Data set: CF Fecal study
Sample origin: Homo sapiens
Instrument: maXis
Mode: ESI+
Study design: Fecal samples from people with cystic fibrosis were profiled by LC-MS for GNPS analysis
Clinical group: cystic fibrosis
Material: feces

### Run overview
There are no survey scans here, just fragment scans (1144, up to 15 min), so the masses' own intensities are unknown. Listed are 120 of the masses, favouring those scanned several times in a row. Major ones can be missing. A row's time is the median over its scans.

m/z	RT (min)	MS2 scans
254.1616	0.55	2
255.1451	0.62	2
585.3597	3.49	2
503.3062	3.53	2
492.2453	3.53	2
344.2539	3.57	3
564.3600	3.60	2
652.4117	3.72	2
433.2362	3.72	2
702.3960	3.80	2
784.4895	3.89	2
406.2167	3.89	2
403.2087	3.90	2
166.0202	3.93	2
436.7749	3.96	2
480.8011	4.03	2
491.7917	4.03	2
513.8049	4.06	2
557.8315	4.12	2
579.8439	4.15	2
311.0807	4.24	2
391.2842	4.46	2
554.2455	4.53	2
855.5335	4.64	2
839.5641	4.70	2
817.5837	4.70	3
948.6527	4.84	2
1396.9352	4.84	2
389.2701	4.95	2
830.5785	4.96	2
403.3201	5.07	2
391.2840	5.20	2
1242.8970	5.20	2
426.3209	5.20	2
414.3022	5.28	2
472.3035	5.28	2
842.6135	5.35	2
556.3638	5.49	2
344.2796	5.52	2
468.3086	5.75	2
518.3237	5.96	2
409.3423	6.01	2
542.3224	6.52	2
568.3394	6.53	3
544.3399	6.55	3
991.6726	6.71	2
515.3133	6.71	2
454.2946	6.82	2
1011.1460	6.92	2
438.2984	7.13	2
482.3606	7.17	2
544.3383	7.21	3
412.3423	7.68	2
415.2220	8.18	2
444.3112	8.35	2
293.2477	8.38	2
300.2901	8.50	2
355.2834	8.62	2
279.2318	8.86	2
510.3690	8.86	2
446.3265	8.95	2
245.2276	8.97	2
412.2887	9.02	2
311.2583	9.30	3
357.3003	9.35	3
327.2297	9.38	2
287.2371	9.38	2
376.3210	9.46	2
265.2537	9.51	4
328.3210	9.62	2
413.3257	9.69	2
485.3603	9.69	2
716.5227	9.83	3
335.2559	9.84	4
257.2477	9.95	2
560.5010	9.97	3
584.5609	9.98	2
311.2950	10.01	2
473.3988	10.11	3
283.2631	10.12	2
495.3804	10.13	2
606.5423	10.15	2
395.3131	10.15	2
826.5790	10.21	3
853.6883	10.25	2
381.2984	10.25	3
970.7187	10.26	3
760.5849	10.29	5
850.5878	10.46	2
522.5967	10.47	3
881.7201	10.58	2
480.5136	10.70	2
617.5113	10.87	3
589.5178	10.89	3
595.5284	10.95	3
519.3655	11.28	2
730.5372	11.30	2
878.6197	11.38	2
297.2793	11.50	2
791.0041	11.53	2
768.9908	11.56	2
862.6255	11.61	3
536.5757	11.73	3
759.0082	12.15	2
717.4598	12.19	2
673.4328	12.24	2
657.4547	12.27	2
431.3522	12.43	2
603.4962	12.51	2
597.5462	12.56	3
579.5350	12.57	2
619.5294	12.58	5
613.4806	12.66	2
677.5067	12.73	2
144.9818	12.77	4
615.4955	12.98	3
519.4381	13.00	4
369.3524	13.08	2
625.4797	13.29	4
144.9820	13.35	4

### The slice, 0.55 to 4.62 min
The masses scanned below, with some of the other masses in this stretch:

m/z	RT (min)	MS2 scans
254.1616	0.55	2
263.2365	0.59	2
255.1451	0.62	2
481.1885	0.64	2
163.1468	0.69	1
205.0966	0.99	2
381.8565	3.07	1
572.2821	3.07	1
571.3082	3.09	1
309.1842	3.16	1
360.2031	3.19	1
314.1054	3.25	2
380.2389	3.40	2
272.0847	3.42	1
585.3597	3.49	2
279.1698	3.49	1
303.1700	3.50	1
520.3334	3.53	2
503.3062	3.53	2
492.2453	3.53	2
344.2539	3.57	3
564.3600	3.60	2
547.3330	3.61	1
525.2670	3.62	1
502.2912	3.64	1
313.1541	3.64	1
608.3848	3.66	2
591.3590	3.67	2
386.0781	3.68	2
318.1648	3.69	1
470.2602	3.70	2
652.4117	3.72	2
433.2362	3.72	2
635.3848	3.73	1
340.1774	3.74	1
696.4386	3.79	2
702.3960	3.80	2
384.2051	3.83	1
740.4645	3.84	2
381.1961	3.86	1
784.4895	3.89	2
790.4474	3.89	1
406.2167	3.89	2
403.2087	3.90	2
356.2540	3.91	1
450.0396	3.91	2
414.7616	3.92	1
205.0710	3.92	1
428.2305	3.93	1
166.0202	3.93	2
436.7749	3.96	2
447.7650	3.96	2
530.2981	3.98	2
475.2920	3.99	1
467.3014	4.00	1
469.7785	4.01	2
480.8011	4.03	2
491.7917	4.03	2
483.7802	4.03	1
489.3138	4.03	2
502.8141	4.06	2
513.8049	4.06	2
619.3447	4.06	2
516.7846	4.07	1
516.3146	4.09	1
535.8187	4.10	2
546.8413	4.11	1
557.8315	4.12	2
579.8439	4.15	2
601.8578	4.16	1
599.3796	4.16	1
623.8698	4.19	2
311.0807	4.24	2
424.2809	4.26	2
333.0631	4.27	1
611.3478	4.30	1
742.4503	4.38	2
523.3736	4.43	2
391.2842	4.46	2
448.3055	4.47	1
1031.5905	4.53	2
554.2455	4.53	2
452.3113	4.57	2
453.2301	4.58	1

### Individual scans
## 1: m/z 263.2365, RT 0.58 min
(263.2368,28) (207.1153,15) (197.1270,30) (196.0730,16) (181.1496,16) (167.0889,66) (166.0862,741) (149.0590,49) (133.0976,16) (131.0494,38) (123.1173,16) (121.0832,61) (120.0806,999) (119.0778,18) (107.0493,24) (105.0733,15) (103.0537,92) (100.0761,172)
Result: No confident formula. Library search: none.

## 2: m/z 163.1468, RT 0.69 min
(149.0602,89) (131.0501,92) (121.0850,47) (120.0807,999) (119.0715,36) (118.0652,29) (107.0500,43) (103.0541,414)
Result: No confident formula. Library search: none.

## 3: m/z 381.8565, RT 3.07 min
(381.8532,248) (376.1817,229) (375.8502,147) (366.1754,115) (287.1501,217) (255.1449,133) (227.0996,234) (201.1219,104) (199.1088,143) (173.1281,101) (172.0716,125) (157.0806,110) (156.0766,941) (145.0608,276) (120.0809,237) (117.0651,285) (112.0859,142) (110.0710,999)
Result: Fragments with one fitting formula: 120.0809 C8H10N+, 117.0651 C4H9N2O2+, 112.0859 C5H10N3+. No confident formula. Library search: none.

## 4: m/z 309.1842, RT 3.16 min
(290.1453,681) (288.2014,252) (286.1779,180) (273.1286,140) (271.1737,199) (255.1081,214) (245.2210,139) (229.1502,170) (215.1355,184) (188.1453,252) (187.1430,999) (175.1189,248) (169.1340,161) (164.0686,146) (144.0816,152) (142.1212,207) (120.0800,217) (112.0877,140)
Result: Fragments with one fitting formula: 120.0800 C8H10N+. No confident formula. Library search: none.

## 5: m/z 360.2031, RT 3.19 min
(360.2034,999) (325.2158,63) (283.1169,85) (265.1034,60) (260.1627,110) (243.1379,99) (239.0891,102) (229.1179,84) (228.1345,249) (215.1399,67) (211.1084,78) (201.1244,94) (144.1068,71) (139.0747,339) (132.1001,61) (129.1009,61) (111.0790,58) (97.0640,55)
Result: No confident formula. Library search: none.

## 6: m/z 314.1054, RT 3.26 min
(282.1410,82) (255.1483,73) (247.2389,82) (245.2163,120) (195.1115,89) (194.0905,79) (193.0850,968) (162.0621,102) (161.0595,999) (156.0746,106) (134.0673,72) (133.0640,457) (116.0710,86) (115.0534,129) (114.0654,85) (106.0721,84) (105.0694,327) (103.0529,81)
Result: Fragments with one fitting formula: 116.0710 C5H10NO2+, 115.0534 C9H7+, 114.0654 C4H8N3O+, 105.0694 C8H9+. No confident formula. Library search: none.

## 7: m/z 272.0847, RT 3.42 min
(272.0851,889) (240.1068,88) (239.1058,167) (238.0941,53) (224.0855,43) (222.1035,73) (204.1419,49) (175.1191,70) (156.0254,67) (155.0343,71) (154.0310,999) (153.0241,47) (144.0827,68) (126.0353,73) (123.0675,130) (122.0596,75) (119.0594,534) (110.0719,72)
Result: Tentatively Cc1c(CSc2nc3ccccc3[nH]2)[nH]ccc1=O (C14H13N3OS, [M+H]+). Likely class: Benzimidazoles.
Assigned peaks:
- m/z 110.0719 C5H8N3+ (loss of C9H6OS)
- m/z 119.0594 C7H7N2+ (loss of C7H7NOS)
- m/z 122.0596 C7H8NO+ (loss of C7H6N2S)
- m/z 123.0675 C7H9NO+•
- m/z 154.0310 C7H8NOS+ (loss of C7H6N2)
- m/z 239.1058 C14H13N3O+•
- m/z 272.0851 C14H14N3OS+ precursor
Ranked candidates for C14H13N3OS [M+H]+:
- 69% Cc1c(CSc2nc3ccccc3[nH]2)[nH]ccc1=O
- 31% not listed

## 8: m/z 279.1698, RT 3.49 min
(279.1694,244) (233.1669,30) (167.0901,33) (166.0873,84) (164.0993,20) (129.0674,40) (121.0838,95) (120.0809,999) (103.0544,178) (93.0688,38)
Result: [M+H]+ of C15H22N2O3; a weak lead is 2-[[(2S)-2-amino-3-phenylpropanoyl]amino]hexanoic acid, CCCCC(NC(=O)C(N)Cc1ccccc1)C(=O)O or something close to it. Likely class: Carboxylic acids and derivatives.
Assigned peaks:
- m/z 103.0544 C8H7+ (loss of C7H16N2O3)
- m/z 120.0809 C8H10N+ (loss of C7H13NO3)
- m/z 279.1694 C15H23N2O3+ precursor

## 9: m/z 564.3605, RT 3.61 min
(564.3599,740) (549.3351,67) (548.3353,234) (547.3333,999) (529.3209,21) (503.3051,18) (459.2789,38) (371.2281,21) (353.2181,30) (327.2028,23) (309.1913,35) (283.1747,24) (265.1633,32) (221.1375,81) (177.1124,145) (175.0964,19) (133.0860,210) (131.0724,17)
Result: Likely dodecaethylene glycol, OCCOCCOCCOCCOCCOCCOCCOCCOCCOCCOCCOCCO (C24H50O13, [M+NH4]+). Likely class: Organooxygen compounds.
Assigned peaks:
- m/z 133.0860 C6H13O3+
- m/z 177.1124 C8H17O4+
- m/z 221.1375 C10H21O5+
- m/z 547.3333 C24H51O13+ (loss of NH3)
- m/z 564.3599 C24H54NO13+ precursor
Ranked candidates for C24H50O13 [M+NH4]+:
- 81% dodecaethylene glycol, OCCOCCOCCOCCOCCOCCOCCOCCOCCOCCOCCOCCO
- 19% not listed

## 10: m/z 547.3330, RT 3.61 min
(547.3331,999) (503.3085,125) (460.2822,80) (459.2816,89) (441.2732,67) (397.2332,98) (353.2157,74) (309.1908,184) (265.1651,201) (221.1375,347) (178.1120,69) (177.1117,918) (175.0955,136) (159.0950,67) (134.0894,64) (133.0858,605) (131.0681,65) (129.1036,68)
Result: Comes out with scan 9, and the two masses fit one molecule, C24H50O13, as [M+NH4]+ there and [M+H]+ here. Tentatively dodecaethylene glycol, OCCOCCOCCOCCOCCOCCOCCOCCOCCOCCOCCOCCO (C24H50O13, [M+H]+). Likely class: Organooxygen compounds.
Assigned peaks:
- m/z 133.0858 C6H13O3+
- m/z 175.0955 C8H15O4+
- m/z 177.1117 C8H17O4+
- m/z 221.1375 C10H21O5+
- m/z 265.1651 C12H25O6+
- m/z 309.1908 C14H29O7+
- m/z 353.2157 C16H33O8+ (loss of C8H18O5)
- m/z 459.2816 C20H43O11+ (loss of C4H8O2)
- m/z 547.3331 C24H51O13+ precursor
Ranked candidates for C24H50O13 [M+H]+:
- 65% dodecaethylene glycol, OCCOCCOCCOCCOCCOCCOCCOCCOCCOCCOCCOCCO
- 35% not listed

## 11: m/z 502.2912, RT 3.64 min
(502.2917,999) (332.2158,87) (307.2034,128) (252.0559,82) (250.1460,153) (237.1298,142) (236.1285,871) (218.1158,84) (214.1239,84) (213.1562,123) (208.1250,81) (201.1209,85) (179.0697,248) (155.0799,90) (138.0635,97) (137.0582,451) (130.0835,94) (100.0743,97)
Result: Ion formula probably C27H40N3O6+.
Assigned peaks:
- m/z 137.0582 C6H7N3O+•
- m/z 179.0697 C10H11O3+
- m/z 218.1158 C13H16NO2+
- m/z 236.1285 C13H18NO3+
- m/z 250.1460 C17H18N2+•
- m/z 332.2158 C15H30N3O5+ (loss of C12H10O)
- m/z 502.2917 C27H40N3O6+ precursor

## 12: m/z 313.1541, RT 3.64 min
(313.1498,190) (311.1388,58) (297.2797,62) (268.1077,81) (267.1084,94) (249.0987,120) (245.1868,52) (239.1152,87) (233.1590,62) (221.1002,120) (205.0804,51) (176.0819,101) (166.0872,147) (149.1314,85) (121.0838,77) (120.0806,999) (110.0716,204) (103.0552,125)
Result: [M+H]+ of C18H20N2O3; probably Phe-Phe, NC(Cc1ccccc1)C(=O)NC(Cc1ccccc1)C(=O)O or a near isomer. Likely class: Carboxylic acids and derivatives.
Assigned peaks:
- m/z 120.0806 C8H10N+ (loss of C10H11NO3)
- m/z 149.1314 C11H17+ (loss of C7H4N2O3)
- m/z 176.0819 C11H12O2+•

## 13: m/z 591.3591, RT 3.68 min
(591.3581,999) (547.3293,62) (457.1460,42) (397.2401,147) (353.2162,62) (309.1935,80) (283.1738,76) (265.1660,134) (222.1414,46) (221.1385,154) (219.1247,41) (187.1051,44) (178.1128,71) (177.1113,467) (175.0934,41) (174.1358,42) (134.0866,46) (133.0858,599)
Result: Tentatively HO-PEG13-OH, OCCOCCOCCOCCOCCOCCOCCOCCOCCOCCOCCOCCOCCO (C26H54O14, [M+H]+). Likely class: Organooxygen compounds.
Assigned peaks:
- m/z 133.0858 C6H13O3+
- m/z 177.1113 C8H17O4+
- m/z 221.1385 C10H21O5+
- m/z 283.1738 C12H27O7+
- m/z 353.2162 C16H33O8+
- m/z 397.2401 C18H37O9+ (loss of C8H18O5)
- m/z 547.3293 C24H51O13+ (loss of C2H4O)
- m/z 591.3581 C26H55O14+ precursor
Ranked candidates for C26H54O14 [M+H]+:
- 57% HO-PEG13-OH, OCCOCCOCCOCCOCCOCCOCCOCCOCCOCCOCCOCCOCCO
- 43% not listed

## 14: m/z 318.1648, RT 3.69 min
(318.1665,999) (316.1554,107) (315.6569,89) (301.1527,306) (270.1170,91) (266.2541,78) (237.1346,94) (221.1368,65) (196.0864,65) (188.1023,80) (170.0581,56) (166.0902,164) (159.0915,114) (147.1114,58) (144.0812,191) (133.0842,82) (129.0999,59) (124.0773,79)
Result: Ion formula probably C13H24N3O6+. This spectrum alone may not be enough to confirm it.

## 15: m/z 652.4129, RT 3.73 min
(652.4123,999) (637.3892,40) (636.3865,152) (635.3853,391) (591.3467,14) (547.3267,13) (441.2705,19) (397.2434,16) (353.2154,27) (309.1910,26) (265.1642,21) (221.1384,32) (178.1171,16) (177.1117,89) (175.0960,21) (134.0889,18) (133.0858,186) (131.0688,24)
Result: Likely HO-PEG14-OH, OCCOCCOCCOCCOCCOCCOCCOCCOCCOCCOCCOCCOCCOCCO (C28H58O15, [M+NH4]+). Likely class: Organooxygen compounds.
Assigned peaks:
- m/z 133.0858 C6H13O3+
- m/z 175.0960 C8H15O4+
- m/z 177.1117 C8H17O4+
- m/z 221.1384 C10H21O5+
- m/z 265.1642 C12H25O6+
- m/z 309.1910 C14H29O7+
- m/z 353.2154 C16H33O8+
- m/z 635.3853 C28H59O15+ (loss of NH3)
- m/z 652.4123 C28H62NO15+ precursor
Ranked candidates for C28H58O15 [M+NH4]+:
- 81% HO-PEG14-OH, OCCOCCOCCOCCOCCOCCOCCOCCOCCOCCOCCOCCOCCOCCO
- 19% not listed

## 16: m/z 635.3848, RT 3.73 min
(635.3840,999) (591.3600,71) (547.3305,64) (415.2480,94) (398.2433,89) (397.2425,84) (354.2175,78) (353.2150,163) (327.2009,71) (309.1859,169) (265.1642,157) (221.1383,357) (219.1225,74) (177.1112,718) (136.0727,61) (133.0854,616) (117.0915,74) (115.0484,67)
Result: Comes out with scan 15, and the two masses fit one molecule, C28H58O15, as [M+NH4]+ there and [M+H]+ here. Likely HO-PEG14-OH, OCCOCCOCCOCCOCCOCCOCCOCCOCCOCCOCCOCCOCCOCCO (C28H58O15, [M+H]+). Likely class: Organooxygen compounds.
Assigned peaks:
- m/z 117.0915 C6H13O2+
- m/z 133.0854 C6H13O3+
- m/z 177.1112 C8H17O4+
- m/z 219.1225 C10H19O5+
- m/z 221.1383 C10H21O5+
- m/z 265.1642 C12H25O6+
- m/z 309.1859 C21H25O2+
- m/z 327.2009 C14H31O8+
- m/z 353.2150 C16H33O8+
- m/z 397.2425 C18H37O9+
- m/z 547.3305 C24H51O13+ (loss of C4H8O2)
- m/z 591.3600 C26H55O14+ (loss of C2H4O)
- m/z 635.3840 C28H59O15+ precursor
Ranked candidates for C28H58O15 [M+H]+:
- 84% HO-PEG14-OH, OCCOCCOCCOCCOCCOCCOCCOCCOCCOCCOCCOCCOCCOCCO
- 16% not listed

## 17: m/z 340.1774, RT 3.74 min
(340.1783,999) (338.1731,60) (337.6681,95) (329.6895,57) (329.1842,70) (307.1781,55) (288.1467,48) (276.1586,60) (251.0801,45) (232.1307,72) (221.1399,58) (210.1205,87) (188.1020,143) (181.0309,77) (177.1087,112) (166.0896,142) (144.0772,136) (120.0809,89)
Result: Fragments with one fitting formula: 120.0809 C8H10N+. No confident formula. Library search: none.

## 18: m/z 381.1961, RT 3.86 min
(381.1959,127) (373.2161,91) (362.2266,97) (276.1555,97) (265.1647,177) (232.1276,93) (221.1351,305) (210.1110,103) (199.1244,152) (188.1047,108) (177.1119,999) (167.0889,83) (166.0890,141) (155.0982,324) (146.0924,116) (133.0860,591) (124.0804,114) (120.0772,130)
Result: Fragments with one fitting formula: 133.0860 C6H13O3+. No confident formula. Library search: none.

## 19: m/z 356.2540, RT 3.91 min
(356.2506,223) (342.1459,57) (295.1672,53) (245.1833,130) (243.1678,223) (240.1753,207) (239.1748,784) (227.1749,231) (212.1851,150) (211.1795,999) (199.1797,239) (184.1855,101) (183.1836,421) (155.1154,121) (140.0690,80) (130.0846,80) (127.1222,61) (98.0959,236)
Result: Likely formula C18H33N3O4 ([M+H]+, ion C18H34N3O4+).
Assigned peaks:
- m/z 98.0959 C6H12N+
- m/z 127.1222 C7H15N2+
- m/z 199.1797 C11H23N2O+ (loss of C7H11NO3)
- m/z 211.1795 C12H23N2O+ (loss of C6H11NO3)
- m/z 227.1749 C12H23N2O2+ (loss of C6H11NO2)
- m/z 239.1748 C13H23N2O2+ (loss of C5H11NO2)
- m/z 356.2506 C18H34N3O4+ precursor

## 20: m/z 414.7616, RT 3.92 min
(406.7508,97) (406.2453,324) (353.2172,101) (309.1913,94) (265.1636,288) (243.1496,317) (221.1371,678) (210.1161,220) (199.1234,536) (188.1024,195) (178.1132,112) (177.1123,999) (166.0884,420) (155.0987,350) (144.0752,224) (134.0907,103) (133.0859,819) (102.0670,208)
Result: Fragments with one fitting formula: 133.0859 C6H13O3+. No confident formula. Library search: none.

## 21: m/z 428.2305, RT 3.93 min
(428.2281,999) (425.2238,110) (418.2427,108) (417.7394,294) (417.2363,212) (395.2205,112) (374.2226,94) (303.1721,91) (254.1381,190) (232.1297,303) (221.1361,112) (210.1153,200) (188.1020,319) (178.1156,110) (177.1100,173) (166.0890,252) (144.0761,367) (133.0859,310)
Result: Fragments with one fitting formula: 144.0761 C5H10N3O2+, 133.0859 C6H13O3+. No confident formula. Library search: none.

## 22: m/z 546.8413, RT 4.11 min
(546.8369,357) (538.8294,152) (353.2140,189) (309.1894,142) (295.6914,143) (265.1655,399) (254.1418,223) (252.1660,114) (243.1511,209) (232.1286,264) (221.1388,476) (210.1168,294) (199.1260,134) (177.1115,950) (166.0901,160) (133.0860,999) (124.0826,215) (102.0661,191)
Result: Fragments with one fitting formula: 133.0860 C6H13O3+. No confident formula. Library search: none.

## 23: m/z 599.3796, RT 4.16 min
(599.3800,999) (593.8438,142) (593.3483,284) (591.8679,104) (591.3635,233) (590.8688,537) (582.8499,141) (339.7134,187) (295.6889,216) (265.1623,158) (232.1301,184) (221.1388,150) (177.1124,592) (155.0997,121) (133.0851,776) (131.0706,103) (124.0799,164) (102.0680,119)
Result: Fragments with one fitting formula: 131.0706 C6H11O3+. No confident formula. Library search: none.

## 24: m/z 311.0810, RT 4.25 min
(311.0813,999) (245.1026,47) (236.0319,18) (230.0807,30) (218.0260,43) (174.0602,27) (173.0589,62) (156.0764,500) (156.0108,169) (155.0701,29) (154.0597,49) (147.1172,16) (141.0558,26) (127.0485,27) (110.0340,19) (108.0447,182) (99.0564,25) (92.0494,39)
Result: Likely Sulfadimethoxine, COc1cc(NS(=O)(=O)c2ccc(N)cc2)nc(OC)n1 (C12H14N4O4S, [M+H]+). Likely class: Benzene and substituted derivatives.
Assigned peaks:
- m/z 92.0494 C6H6N+
- m/z 108.0447 C6H6NO+
- m/z 155.0701 C8H11O3+ (loss of C4H4N4OS)
- m/z 156.0108 C6H6NO2S+ (loss of C6H9N3O2)
- m/z 156.0764 C6H10N3O2+ (loss of C6H5NO2S)
- m/z 218.0260 C11H8NO2S+ (loss of CH7N3O2)
- m/z 245.1026 C12H13N4O2+ (loss of H2O2S)
- m/z 311.0813 C12H15N4O4S+ precursor
Ranked candidates for C12H14N4O4S [M+H]+:
- 78% Sulfadimethoxine, COc1cc(NS(=O)(=O)c2ccc(N)cc2)nc(OC)n1
- 9% sulphamoprine, COc1cc(OC)nc(NS(=O)(=O)c2ccc(N)cc2)n1
- 5% Sulfadoxine, COc1ncnc(NS(=O)(=O)c2ccc(N)cc2)c1OC
- 8% not listed

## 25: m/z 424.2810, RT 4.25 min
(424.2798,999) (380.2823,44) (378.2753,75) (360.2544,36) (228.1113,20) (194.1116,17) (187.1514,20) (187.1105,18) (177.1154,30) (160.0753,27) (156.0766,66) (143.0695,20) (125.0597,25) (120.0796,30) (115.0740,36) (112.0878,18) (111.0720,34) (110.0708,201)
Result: Ion formula probably C22H38N3O5+. Likely class: Carboxylic acids and derivatives.
Assigned peaks:
- m/z 110.0708 C5H8N3+
- m/z 120.0796 C8H10N+
- m/z 125.0597 C7H9O2+
- m/z 143.0695 C7H11O3+
- m/z 156.0766 C6H10N3O2+
- m/z 160.0753 C10H10NO+
- m/z 177.1154 C11H15NO+•
- m/z 187.1105 C13H15O+
- m/z 228.1113 C13H14N3O+
- m/z 378.2753 C21H36N3O3+ (loss of CH2O2)
- m/z 424.2798 C22H38N3O5+ precursor
Ranked candidates for C22H37N3O5 [M+H]+:
- 17% O=C(O)CCCCCCCCCCCCCCC(=O)NC(Cc1cnc[nH]1)C(=O)O (in silico)
- 83% not listed

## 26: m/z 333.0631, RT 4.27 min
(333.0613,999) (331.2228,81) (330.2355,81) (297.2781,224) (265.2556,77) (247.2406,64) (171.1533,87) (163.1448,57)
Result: Comes out with scan 24, and the two masses fit one molecule, C12H14N4O4S, as [M+H]+ there and [M+Na]+ here. That would make the ion C12H14N4NaO4S+.

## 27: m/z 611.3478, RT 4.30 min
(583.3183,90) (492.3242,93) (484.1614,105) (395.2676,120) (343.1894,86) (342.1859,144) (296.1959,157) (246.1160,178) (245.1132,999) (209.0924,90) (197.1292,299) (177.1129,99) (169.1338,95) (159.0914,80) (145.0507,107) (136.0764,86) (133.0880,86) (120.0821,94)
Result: Fragments with one fitting formula: 169.1338 C9H17N2O+, 159.0914 C10H11N2+. No confident formula. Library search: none.

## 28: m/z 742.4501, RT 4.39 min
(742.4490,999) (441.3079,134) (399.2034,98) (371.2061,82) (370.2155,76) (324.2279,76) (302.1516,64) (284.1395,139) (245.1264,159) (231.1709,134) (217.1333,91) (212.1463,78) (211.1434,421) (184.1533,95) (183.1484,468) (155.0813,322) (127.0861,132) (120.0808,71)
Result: [M+H]+ of C38H59N7O8; a weak lead is CCC(C)C(NC(=O)C(NC(=O)C1CCCN1C(=O)C(Cc1ccccc1)NC(=O)C1CCCN1C(=O)CN)C(C)CC)C(=O)NC(C(=O)O)C(C)C or something close to it. Likely class: Polypeptides.
Assigned peaks:
- m/z 120.0808 C8H10N+
- m/z 127.0861 C6H11N2O+
- m/z 155.0813 C7H11N2O2+
- m/z 183.1484 C10H19N2O+
- m/z 211.1434 C11H19N2O2+
- m/z 217.1333 C13H17N2O+
- m/z 231.1709 C11H23N2O3+
- m/z 284.1395 C16H18N3O2+
- m/z 324.2279 C17H30N3O3+
- m/z 742.4490 C38H60N7O8+ precursor
Ranked candidates for C38H59N7O8 [M+H]+:
- 42% CCC(C)C(NC(=O)C(NC(=O)C1CCCN1C(=O)C(Cc1ccccc1)NC(=O)C1CCCN1C(=O)CN)C(C)CC)C(=O)NC(C(=O)O)C(C)C
- 12% CCC(C)C(NC(=O)C1CCCN1C(=O)C(Cc1ccccc1)NC(=O)C1CCCN1C(=O)CN)C(=O)NC(CC(C)C)C(=O)NC(C(=O)O)C(C)C
- 46% not listed

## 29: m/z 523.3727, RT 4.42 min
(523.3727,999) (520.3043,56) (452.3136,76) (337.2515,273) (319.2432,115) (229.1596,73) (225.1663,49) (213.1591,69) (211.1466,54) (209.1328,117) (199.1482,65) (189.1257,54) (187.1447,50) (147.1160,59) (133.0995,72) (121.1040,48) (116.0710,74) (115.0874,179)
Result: Likely formula C29H50N2O6 ([M+H]+, ion C29H51N2O6+).

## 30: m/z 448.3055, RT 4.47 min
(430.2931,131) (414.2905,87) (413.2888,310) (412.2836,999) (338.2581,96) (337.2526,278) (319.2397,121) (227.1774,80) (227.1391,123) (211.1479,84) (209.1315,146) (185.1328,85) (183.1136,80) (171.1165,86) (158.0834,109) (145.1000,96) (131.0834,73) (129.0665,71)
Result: Tentatively glycocholic acid, CC(CCC(=O)NCC(=O)O)C1CCC2C3C(O)CC4CC(O)CCC4(C)C3CC(O)C12C (C26H43NO6, [M+H-H2O]+). Likely class: Steroids and steroid derivatives.
Assigned peaks:
- m/z 145.1000 C11H13+
- m/z 171.1165 C13H15+
- m/z 185.1328 C14H17+
- m/z 209.1315 C16H17+
- m/z 211.1479 C16H19+
- m/z 319.2397 C24H31+
- m/z 337.2526 C24H33O+
- m/z 412.2836 C26H38NO3+ (loss of 2 H2O)
- m/z 430.2931 C26H40NO4+ (loss of H2O)
Ranked candidates:
- 61% glycocholic acid, CC(CCC(=O)NCC(=O)O)C1CCC2C3C(O)CC4CC(O)CCC4(C)C3CC(O)C12C as [M+H-H2O]+
- 7% 7-oxo-glycolithocholate, CC(CCC(=O)NCC(=O)O)C1CCC2C3C(=O)CC4CC(O)CCC4(C)C3CCC12C as [M+H]+
- 32% not listed

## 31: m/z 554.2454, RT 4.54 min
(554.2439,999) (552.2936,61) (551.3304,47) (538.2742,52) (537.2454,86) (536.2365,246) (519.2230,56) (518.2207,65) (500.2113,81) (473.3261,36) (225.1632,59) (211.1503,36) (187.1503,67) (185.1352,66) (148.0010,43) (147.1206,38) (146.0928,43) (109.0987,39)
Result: Neutral losses: 2 H2O to 518.2207, 3 H2O to 500.2113. No confident formula. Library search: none.

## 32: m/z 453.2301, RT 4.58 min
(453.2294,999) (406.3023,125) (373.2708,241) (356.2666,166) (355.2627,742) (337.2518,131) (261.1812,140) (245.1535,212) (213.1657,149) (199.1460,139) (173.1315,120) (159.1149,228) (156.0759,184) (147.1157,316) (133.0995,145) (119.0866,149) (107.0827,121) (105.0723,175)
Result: Ion formula probably C24H37O6S+.

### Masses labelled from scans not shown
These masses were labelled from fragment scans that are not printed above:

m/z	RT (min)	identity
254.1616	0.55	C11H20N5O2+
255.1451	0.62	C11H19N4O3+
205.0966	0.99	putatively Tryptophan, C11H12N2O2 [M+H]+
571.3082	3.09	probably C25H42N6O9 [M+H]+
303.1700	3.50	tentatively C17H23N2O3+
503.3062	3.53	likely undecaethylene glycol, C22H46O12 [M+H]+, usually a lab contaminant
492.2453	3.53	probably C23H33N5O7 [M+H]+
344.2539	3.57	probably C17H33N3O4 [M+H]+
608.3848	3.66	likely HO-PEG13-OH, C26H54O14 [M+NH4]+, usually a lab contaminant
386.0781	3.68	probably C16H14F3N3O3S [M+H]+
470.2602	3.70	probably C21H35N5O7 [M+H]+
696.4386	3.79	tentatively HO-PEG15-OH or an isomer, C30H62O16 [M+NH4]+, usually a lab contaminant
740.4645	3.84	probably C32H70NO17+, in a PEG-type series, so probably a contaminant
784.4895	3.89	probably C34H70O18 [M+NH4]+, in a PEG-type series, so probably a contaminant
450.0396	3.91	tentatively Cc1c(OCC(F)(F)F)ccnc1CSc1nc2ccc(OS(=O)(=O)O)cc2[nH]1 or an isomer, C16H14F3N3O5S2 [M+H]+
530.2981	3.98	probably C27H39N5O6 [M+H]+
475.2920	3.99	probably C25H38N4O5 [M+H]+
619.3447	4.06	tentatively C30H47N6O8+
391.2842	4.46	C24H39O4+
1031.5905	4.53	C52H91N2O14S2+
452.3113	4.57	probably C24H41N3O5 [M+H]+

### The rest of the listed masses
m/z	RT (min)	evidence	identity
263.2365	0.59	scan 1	no label
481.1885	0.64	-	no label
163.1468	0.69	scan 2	no label
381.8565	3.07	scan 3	no label
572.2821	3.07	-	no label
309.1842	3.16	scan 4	no label
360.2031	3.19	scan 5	no label
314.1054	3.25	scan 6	no label
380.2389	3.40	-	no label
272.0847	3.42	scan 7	tentatively Cc1c(CSc2nc3ccccc3[nH]2)[nH]ccc1=O, C14H13N3OS [M+H]+
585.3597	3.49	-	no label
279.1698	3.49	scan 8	tentatively 2-[[(2S)-2-amino-3-phenylpropanoyl]amino]hexanoic acid or an isomer, C15H22N2O3 [M+H]+
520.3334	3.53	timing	probably [M+NH4]+ of the molecule that gives 503.3062 (likely undecaethylene glycol), usually a lab contaminant
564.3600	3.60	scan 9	likely dodecaethylene glycol, C24H50O13 [M+NH4]+, usually a lab contaminant
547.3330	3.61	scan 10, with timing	probably [M+H]+ of the molecule that gives 564.3600 (likely dodecaethylene glycol), usually a lab contaminant
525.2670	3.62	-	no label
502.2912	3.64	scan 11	tentatively C27H40N3O6+
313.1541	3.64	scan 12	likely Phe-Phe or an isomer, C18H20N2O3 [M+H]+
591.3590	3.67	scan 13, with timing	probably [M+H]+ of the molecule that gives 608.3848 (likely HO-PEG13-OH), usually a lab contaminant
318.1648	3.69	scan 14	tentatively C13H24N3O6+
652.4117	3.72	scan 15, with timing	probably [M+NH4]+ of the molecule that gives 635.3848 (likely HO-PEG14-OH), usually a lab contaminant
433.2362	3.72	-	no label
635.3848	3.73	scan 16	likely HO-PEG14-OH, C28H58O15 [M+H]+, usually a lab contaminant
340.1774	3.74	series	likely an ethoxylated polymer, in a series with steps of C2H4O
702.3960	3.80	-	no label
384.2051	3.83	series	likely an ethoxylated polymer, in a series with steps of C2H4O
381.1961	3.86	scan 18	no label
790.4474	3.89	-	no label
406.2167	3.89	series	likely an ethoxylated polymer, in a series with steps of C2H4O
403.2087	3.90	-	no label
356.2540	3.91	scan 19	probably C18H33N3O4 [M+H]+
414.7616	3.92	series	likely an ethoxylated polymer, in a series with steps of C2H4O
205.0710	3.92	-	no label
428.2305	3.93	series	likely an ethoxylated polymer, in a series with steps of C2H4O
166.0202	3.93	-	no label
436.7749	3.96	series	likely an ethoxylated polymer, in a series with steps of C2H4O
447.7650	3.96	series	likely an ethoxylated polymer, in a series with steps of C2H4O
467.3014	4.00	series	likely an ethoxylated polymer, in a series with steps of C2H4O
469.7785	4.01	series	likely an ethoxylated polymer, in a series with steps of C2H4O
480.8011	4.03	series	likely an ethoxylated polymer, in a series with steps of C2H4O
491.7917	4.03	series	likely an ethoxylated polymer, in a series with steps of C2H4O
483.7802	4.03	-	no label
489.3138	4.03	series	likely an ethoxylated polymer, in a series with steps of C2H4O
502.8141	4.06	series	likely an ethoxylated polymer, in a series with steps of C2H4O
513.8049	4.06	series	likely an ethoxylated polymer, in a series with steps of C2H4O
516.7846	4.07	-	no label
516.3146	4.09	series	likely an ethoxylated polymer, in a series with steps of C2H4O
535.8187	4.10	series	likely an ethoxylated polymer, in a series with steps of C2H4O
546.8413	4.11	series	likely an ethoxylated polymer, in a series with steps of C2H4O
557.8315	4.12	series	likely an ethoxylated polymer, in a series with steps of C2H4O
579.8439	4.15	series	likely an ethoxylated polymer, in a series with steps of C2H4O
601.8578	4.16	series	likely an ethoxylated polymer, in a series with steps of C2H4O
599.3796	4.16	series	likely an ethoxylated polymer, in a series with steps of C2H4O
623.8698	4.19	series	likely an ethoxylated polymer, in a series with steps of C2H4O
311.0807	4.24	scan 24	likely Sulfadimethoxine, C12H14N4O4S [M+H]+, often an added standard
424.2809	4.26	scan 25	tentatively C22H38N3O5+
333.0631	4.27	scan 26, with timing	probably [M+Na]+ of the molecule that gives 311.0807 (likely Sulfadimethoxine), often an added standard
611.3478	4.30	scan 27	no label
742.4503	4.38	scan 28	tentatively CCC(C)C(NC(=O)C(NC(=O)C1CCCN1C(=O)C(Cc1ccccc1)NC(=O)C1CCCN1C(=O)CN)C(C)CC)C(=O)NC(C(=O)O)C(C)C or an isomer, C38H59N7O8 [M+H]+
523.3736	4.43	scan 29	probably C29H50N2O6 [M+H]+
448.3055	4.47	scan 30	tentatively glycocholic acid, C26H43NO6 [M+H-H2O]+
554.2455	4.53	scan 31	no label
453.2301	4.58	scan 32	tentatively C24H37O6S+

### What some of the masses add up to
- At 3.53 min, 2 masses probably come from one molecule, likely undecaethylene glycol (C22H46O12), usually a lab contaminant: 503.3062 [M+H]+ and 520.3334 [M+NH4]+.
- At 3.60 min, 2 masses probably come from one molecule, likely dodecaethylene glycol (C24H50O13), usually a lab contaminant: 564.3600 [M+NH4]+ and 547.3330 [M+H]+.
- At 3.66 min, 2 masses probably come from one molecule, likely HO-PEG13-OH (C26H54O14), usually a lab contaminant: 608.3848 [M+NH4]+ and 591.3590 [M+H]+.
- At 3.73 min, 2 masses probably come from one molecule, likely HO-PEG14-OH (C28H58O15), usually a lab contaminant: 635.3848 [M+H]+ and 652.4117 [M+NH4]+.
- At 4.24 min, 2 masses probably come from one molecule, likely Sulfadimethoxine (C12H14N4O4S), often an added standard: 311.0807 [M+H]+ and 333.0631 [M+Na]+.